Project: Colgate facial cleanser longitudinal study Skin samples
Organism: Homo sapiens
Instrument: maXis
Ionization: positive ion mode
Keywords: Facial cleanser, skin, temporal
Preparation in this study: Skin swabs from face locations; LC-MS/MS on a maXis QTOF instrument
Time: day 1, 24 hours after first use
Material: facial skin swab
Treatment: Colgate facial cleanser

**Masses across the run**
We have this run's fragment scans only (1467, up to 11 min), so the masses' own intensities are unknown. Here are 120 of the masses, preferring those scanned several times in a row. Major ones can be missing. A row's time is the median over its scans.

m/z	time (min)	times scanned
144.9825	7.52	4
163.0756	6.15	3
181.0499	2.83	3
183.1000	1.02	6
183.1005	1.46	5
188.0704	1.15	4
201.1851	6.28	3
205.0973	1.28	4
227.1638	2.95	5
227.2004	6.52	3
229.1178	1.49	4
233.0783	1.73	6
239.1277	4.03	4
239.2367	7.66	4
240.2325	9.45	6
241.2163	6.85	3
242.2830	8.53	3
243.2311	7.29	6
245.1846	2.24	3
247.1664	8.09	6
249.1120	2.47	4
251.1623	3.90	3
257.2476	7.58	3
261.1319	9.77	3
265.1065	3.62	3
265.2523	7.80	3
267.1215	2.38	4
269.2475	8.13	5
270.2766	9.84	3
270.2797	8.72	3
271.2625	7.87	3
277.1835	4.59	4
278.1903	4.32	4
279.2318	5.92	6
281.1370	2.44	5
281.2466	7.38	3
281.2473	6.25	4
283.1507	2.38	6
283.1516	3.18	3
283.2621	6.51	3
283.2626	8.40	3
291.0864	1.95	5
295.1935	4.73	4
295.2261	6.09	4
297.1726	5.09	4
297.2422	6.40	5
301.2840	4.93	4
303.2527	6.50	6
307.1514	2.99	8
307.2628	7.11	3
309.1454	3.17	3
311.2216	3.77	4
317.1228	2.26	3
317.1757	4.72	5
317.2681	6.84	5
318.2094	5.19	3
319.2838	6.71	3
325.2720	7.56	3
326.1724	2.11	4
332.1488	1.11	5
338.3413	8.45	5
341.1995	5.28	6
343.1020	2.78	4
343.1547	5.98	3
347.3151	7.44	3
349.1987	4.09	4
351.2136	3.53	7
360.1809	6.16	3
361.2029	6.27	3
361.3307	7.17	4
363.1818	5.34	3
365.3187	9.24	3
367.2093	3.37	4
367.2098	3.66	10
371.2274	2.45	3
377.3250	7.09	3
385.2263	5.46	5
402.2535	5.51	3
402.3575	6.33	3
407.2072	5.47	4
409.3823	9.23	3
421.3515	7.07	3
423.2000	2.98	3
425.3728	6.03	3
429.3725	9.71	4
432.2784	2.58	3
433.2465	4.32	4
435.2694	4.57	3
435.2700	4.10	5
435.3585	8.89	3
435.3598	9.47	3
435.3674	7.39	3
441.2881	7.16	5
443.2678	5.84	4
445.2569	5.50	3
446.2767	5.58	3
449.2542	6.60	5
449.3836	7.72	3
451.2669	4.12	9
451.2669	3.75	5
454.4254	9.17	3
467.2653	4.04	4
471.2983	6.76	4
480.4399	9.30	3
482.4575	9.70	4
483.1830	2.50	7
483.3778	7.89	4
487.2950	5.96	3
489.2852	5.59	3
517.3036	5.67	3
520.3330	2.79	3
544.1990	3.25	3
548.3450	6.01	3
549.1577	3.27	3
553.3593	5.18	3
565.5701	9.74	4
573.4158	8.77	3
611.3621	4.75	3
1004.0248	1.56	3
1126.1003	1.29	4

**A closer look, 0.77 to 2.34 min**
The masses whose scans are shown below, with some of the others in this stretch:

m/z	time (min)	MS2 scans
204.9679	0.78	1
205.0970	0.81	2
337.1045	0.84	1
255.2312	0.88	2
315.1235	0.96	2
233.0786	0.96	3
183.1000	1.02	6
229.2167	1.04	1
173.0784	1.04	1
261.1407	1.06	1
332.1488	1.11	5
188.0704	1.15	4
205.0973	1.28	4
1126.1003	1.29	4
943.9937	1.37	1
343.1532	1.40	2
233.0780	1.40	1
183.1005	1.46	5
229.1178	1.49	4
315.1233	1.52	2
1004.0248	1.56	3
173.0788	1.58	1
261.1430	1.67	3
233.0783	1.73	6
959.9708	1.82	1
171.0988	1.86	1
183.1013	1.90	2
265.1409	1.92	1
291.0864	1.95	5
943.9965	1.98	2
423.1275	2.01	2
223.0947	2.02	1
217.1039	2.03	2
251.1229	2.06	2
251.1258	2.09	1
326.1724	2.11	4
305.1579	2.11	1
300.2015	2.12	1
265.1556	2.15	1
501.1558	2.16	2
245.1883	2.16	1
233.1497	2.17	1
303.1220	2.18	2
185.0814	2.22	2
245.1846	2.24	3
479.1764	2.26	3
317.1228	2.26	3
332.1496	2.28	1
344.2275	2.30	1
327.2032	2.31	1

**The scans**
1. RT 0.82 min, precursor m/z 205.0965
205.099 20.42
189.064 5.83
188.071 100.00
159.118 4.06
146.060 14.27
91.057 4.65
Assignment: Likely Tryptophan, NC(Cc1c[nH]c2ccccc12)C(=O)O (C11H12N2O2, [M+H]+). Class: Indoles and derivatives.
Assigned peaks: 205.099 = C11H13N2O2+ (precursor); 189.064 = C10H9N2O2+ (loss of CH4); 188.071 = C11H10NO2+ (loss of NH3); 146.060 = C9H8NO+ (loss of C2H5NO)
Candidates for C11H12N2O2 [M+H]+, with the chance of each: Tryptophan, NC(Cc1c[nH]c2ccccc12)C(=O)O, p=0.72; 2-(1H-indol-3-ylmethylamino)acetic acid, O=C(O)CNCc1c[nH]c2ccccc12, p=0.05; other, p=0.23

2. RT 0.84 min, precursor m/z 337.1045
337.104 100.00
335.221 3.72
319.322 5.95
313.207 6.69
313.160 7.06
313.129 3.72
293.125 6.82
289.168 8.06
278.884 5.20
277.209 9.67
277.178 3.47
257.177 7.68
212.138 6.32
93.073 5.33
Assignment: Best ion formula, uncertain: C18H18NaO5+. This ion alone may not settle the call.

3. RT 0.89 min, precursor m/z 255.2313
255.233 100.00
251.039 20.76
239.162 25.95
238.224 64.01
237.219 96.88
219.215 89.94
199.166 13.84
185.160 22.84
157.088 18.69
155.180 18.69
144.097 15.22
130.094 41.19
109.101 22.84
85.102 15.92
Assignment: Ion C16H31O2+, likely [M+H]+ of C16H30O2; structure open. Much of the strong signal is not assigned to this ion.

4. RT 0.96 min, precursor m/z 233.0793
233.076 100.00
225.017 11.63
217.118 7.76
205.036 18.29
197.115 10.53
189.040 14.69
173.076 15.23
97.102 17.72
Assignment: Best ion formula, uncertain: C11H14NaO4+. This scan alone may not settle the call.

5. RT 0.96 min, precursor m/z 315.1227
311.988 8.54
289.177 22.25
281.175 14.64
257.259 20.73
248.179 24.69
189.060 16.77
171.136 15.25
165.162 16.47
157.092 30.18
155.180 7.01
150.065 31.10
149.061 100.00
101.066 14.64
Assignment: The ion is C18H19O5+. This scan alone may not settle the call. Much of the strong signal is not assigned to this ion.

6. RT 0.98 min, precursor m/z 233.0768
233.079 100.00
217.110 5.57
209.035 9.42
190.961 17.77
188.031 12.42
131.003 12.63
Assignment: Best ion formula, uncertain: C11H14NaO4+. This scan alone may not settle the call.

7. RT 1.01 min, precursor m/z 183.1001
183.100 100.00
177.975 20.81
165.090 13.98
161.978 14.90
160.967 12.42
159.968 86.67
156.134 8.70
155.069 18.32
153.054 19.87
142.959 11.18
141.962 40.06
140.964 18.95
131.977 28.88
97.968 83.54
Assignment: Likely inorganic or metal-containing ion.

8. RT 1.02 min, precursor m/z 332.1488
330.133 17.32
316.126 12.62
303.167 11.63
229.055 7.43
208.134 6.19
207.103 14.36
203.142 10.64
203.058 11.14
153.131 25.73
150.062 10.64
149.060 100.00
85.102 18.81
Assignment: Ion C18H22NO5+, likely [M+H]+ of C18H21NO5; structure open.
Assigned peaks: 208.134 = C12H18NO2+; 207.103 = C12H15O3+; 203.142 = C14H19O+; 149.060 = C9H9O2+; 85.102 = C6H13+

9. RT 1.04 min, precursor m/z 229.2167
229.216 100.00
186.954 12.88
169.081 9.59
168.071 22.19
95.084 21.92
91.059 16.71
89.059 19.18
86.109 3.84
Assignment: Best ion formula, uncertain: C14H29O2+. This scan alone may not settle the call.

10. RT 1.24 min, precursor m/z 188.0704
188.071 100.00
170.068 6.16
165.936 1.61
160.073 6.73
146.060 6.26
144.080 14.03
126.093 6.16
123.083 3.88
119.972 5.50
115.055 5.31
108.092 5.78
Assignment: The ion is C11H10NO2+.

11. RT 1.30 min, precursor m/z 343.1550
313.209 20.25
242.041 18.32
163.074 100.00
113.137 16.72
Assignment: Tentatively Di(propylene glycol) dibenzoate, CC(COCC(C)OC(=O)c1ccccc1)OC(=O)c1ccccc1 (C20H22O5, [M+H]+). This scan alone may not settle the call.
Assigned peaks: 163.074 = C10H11O2+
Candidates for C20H22O5 [M+H]+, with the chance of each: Di(propylene glycol) dibenzoate, CC(COCC(C)OC(=O)c1ccccc1)OC(=O)c1ccccc1, p=0.57; 2-(2-benzoyloxypropoxy)propyl benzoate, CC(COC(=O)c1ccccc1)OCC(C)OC(=O)c1ccccc1, p=0.10; 3-(3-benzoyloxypropoxy)propyl benzoate, O=C(OCCCOCCCOC(=O)c1ccccc1)c1ccccc1, p=0.09; 2-(1-benzoyloxypropan-2-yloxy)propyl benzoate, CC(COC(=O)c1ccccc1)OC(C)COC(=O)c1ccccc1, p=0.08; other, p=0.16

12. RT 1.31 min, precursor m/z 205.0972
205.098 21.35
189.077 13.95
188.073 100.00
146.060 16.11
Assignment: The ion is C11H13N2O2+. This scan alone may not settle the call.

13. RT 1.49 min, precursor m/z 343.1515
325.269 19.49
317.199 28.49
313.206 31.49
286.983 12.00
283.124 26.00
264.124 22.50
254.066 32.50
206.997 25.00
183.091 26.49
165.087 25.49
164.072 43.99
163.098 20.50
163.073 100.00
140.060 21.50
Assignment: Best ion formula, uncertain: C20H23O5+. This scan alone may not settle the call. Much of the strong signal is not assigned to this ion.

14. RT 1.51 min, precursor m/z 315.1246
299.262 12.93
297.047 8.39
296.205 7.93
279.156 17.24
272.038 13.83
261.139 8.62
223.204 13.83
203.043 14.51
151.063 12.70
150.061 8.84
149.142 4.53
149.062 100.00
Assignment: Best ion formula, uncertain: C18H19O5+. This scan alone may not settle the call. Much of the strong signal is not assigned to this ion.

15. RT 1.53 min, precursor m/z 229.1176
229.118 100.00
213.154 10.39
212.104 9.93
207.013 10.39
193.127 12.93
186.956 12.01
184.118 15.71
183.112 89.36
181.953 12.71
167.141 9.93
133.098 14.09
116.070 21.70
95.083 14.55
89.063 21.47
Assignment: Best ion formula, uncertain: C10H17N2O4+.

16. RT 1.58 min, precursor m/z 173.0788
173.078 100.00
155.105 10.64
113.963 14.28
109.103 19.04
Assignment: Best ion formula, uncertain: C6H14NaO4+. This scan alone may not settle the call.

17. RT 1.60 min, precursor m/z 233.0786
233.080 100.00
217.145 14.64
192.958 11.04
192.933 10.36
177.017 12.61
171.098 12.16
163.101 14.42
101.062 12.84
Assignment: Best ion formula, uncertain: C11H14NaO4+. This scan alone may not settle the call.

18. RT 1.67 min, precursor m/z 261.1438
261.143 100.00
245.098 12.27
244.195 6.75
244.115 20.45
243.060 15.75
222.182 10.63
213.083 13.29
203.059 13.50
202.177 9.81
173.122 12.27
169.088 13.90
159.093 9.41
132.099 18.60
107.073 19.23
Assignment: The ion is C11H21N2O5+. This scan alone may not settle the call.

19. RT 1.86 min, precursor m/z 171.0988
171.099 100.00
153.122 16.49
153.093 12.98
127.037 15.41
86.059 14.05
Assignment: Best ion formula, uncertain: C7H16NaO3+. This scan alone may not settle the call.

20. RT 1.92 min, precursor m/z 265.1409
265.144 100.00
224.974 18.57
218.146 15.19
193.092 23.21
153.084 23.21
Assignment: Best ion formula, uncertain: C15H21O4+. This scan alone may not settle the call.

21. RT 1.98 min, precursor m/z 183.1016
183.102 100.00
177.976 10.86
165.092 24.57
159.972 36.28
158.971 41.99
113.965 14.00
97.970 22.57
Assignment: Best ion formula, uncertain: C10H15O3+. This scan alone may not settle the call.

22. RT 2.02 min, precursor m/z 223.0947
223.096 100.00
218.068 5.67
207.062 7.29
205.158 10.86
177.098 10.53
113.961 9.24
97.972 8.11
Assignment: Best ion formula, uncertain: C12H15O4+. This scan alone may not settle the call.

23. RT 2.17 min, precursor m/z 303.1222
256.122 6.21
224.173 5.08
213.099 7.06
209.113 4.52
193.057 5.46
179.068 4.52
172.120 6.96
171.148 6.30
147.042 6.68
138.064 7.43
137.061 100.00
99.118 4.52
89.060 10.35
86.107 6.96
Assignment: The ion is C17H19O5+. This scan alone may not settle the call. Much of the strong signal is not assigned to this ion.

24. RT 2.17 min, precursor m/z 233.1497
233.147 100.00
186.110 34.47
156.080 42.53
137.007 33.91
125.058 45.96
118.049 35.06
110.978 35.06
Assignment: Best ion formula, uncertain: C10H21N2O4+. This scan alone may not settle the call.

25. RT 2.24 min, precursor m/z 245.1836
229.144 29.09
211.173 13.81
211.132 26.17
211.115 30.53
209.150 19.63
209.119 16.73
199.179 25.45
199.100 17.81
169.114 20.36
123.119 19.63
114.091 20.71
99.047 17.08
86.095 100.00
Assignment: Precursor loses CH2O2 to 199.179. By mass alone: 86.095 C5H12N+. Commonly read as 86.095 (leucine or isoleucine immonium), though other structures fit.

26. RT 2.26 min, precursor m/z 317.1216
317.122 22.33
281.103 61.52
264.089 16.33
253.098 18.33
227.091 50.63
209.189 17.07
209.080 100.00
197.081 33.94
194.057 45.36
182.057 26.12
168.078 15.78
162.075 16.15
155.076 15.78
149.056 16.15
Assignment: Best ion formula, uncertain: C14H21O8+. Possibly formed in the source.
Assigned peaks: 317.122 = C14H21O8+ (precursor); 281.103 = C14H17O6+ (loss of 2 H2O); 227.091 = C11H15O5+ (loss of C3H6O3); 209.080 = C11H13O4+; 197.081 = C10H13O4+

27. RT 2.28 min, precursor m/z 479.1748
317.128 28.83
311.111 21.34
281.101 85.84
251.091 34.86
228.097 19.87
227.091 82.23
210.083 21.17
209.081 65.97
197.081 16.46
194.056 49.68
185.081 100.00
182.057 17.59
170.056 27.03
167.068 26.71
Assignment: Likely Kelampayoside A, COc1cc(OC2OC(COC3OCC(O)(CO)C3O)C(O)C(O)C2O)cc(OC)c1OC or a close isomer (C20H30O13, [M+H]+).
Assigned peaks: 311.111 = C15H19O7+; 281.101 = C14H17O6+; 251.091 = C13H15O5+; 227.091 = C11H15O5+; 209.081 = C11H13O4+; 197.081 = C10H13O4+; 185.081 = C9H13O4+
Candidates for C20H30O13 [M+H]+, with the chance of each: Kelampayoside A, COc1cc(OC2OC(COC3OCC(O)(CO)C3O)C(O)C(O)C2O)cc(OC)c1OC, p=0.23; COc1cc(OC2OC(COC3OCC(O)C(O)C3O)C(O)C(O)C2O)cc(OC)c1OC, p=0.03; other, p=0.74

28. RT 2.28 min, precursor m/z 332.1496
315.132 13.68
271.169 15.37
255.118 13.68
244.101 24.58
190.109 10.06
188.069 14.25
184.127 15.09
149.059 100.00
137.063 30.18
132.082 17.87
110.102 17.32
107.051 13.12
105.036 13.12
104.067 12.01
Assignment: The ion is C18H22NO5+.

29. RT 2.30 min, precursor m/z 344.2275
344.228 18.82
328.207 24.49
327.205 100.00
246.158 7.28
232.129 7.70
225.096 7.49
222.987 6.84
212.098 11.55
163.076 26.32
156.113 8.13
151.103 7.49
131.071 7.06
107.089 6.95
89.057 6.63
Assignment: Best ion formula, uncertain: C14H34NO8+. This scan alone may not settle the call.

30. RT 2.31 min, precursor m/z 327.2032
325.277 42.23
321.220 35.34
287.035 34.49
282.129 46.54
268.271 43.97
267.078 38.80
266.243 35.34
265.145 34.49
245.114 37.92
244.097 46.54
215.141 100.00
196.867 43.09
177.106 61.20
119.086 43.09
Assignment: The ion is C14H31O8+. This scan alone may not settle the call.

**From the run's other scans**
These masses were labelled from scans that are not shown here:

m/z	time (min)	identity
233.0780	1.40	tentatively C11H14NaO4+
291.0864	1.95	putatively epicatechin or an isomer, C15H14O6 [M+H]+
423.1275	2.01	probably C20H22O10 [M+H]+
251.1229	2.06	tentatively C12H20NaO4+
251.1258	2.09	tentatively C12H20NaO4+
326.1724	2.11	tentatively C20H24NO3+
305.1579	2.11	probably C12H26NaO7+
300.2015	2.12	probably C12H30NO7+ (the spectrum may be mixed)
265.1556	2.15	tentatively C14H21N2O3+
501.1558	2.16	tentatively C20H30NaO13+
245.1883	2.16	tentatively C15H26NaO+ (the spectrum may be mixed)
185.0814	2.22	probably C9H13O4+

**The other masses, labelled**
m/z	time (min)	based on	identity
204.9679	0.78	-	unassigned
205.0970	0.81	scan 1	likely Tryptophan, C11H12N2O2 [M+H]+
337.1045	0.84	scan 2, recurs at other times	tentatively C18H18NaO5+ (perhaps background, or a peak's tail)
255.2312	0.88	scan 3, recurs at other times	probably C16H30O2 [M+H]+ (the spectrum may be mixed) (perhaps background, or a peak's tail)
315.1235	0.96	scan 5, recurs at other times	probably C18H19O5+ (the spectrum may be mixed) (perhaps background, or a peak's tail)
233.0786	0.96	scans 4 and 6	tentatively C11H14NaO4+
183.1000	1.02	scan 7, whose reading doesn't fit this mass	unassigned
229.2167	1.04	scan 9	tentatively C14H29O2+
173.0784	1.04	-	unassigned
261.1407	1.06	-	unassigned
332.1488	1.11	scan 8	probably C18H21NO5 [M+H]+
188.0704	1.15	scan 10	probably C11H10NO2+
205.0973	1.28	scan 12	probably C11H13N2O2+
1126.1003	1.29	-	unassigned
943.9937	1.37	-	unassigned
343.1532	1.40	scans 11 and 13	tentatively Di(propylene glycol) dibenzoate, C20H22O5 [M+H]+, usually a lab contaminant
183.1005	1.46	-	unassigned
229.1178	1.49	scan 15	tentatively C10H17N2O4+
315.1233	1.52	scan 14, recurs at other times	tentatively C18H19O5+ (the spectrum may be mixed) (perhaps background, or a peak's tail)
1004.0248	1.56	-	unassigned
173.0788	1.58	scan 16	tentatively C6H14NaO4+
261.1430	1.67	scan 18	probably C11H21N2O5+
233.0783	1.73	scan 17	tentatively C11H14NaO4+
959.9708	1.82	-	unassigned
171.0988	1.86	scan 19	tentatively C7H16NaO3+
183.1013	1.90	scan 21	tentatively C10H15O3+
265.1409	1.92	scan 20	tentatively C15H21O4+
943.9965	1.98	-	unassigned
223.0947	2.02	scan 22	tentatively C12H15O4+
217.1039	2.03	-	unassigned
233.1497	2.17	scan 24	tentatively C10H21N2O4+
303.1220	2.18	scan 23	probably C17H19O5+ (the spectrum may be mixed)
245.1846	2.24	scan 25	unassigned
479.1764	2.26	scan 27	likely Kelampayoside A or an isomer, C20H30O13 [M+H]+
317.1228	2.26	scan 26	tentatively C14H21O8+
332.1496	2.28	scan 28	probably C18H22NO5+
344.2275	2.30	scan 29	tentatively C14H34NO8+
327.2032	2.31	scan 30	probably C14H31O8+, in a PEG-type series, so probably a contaminant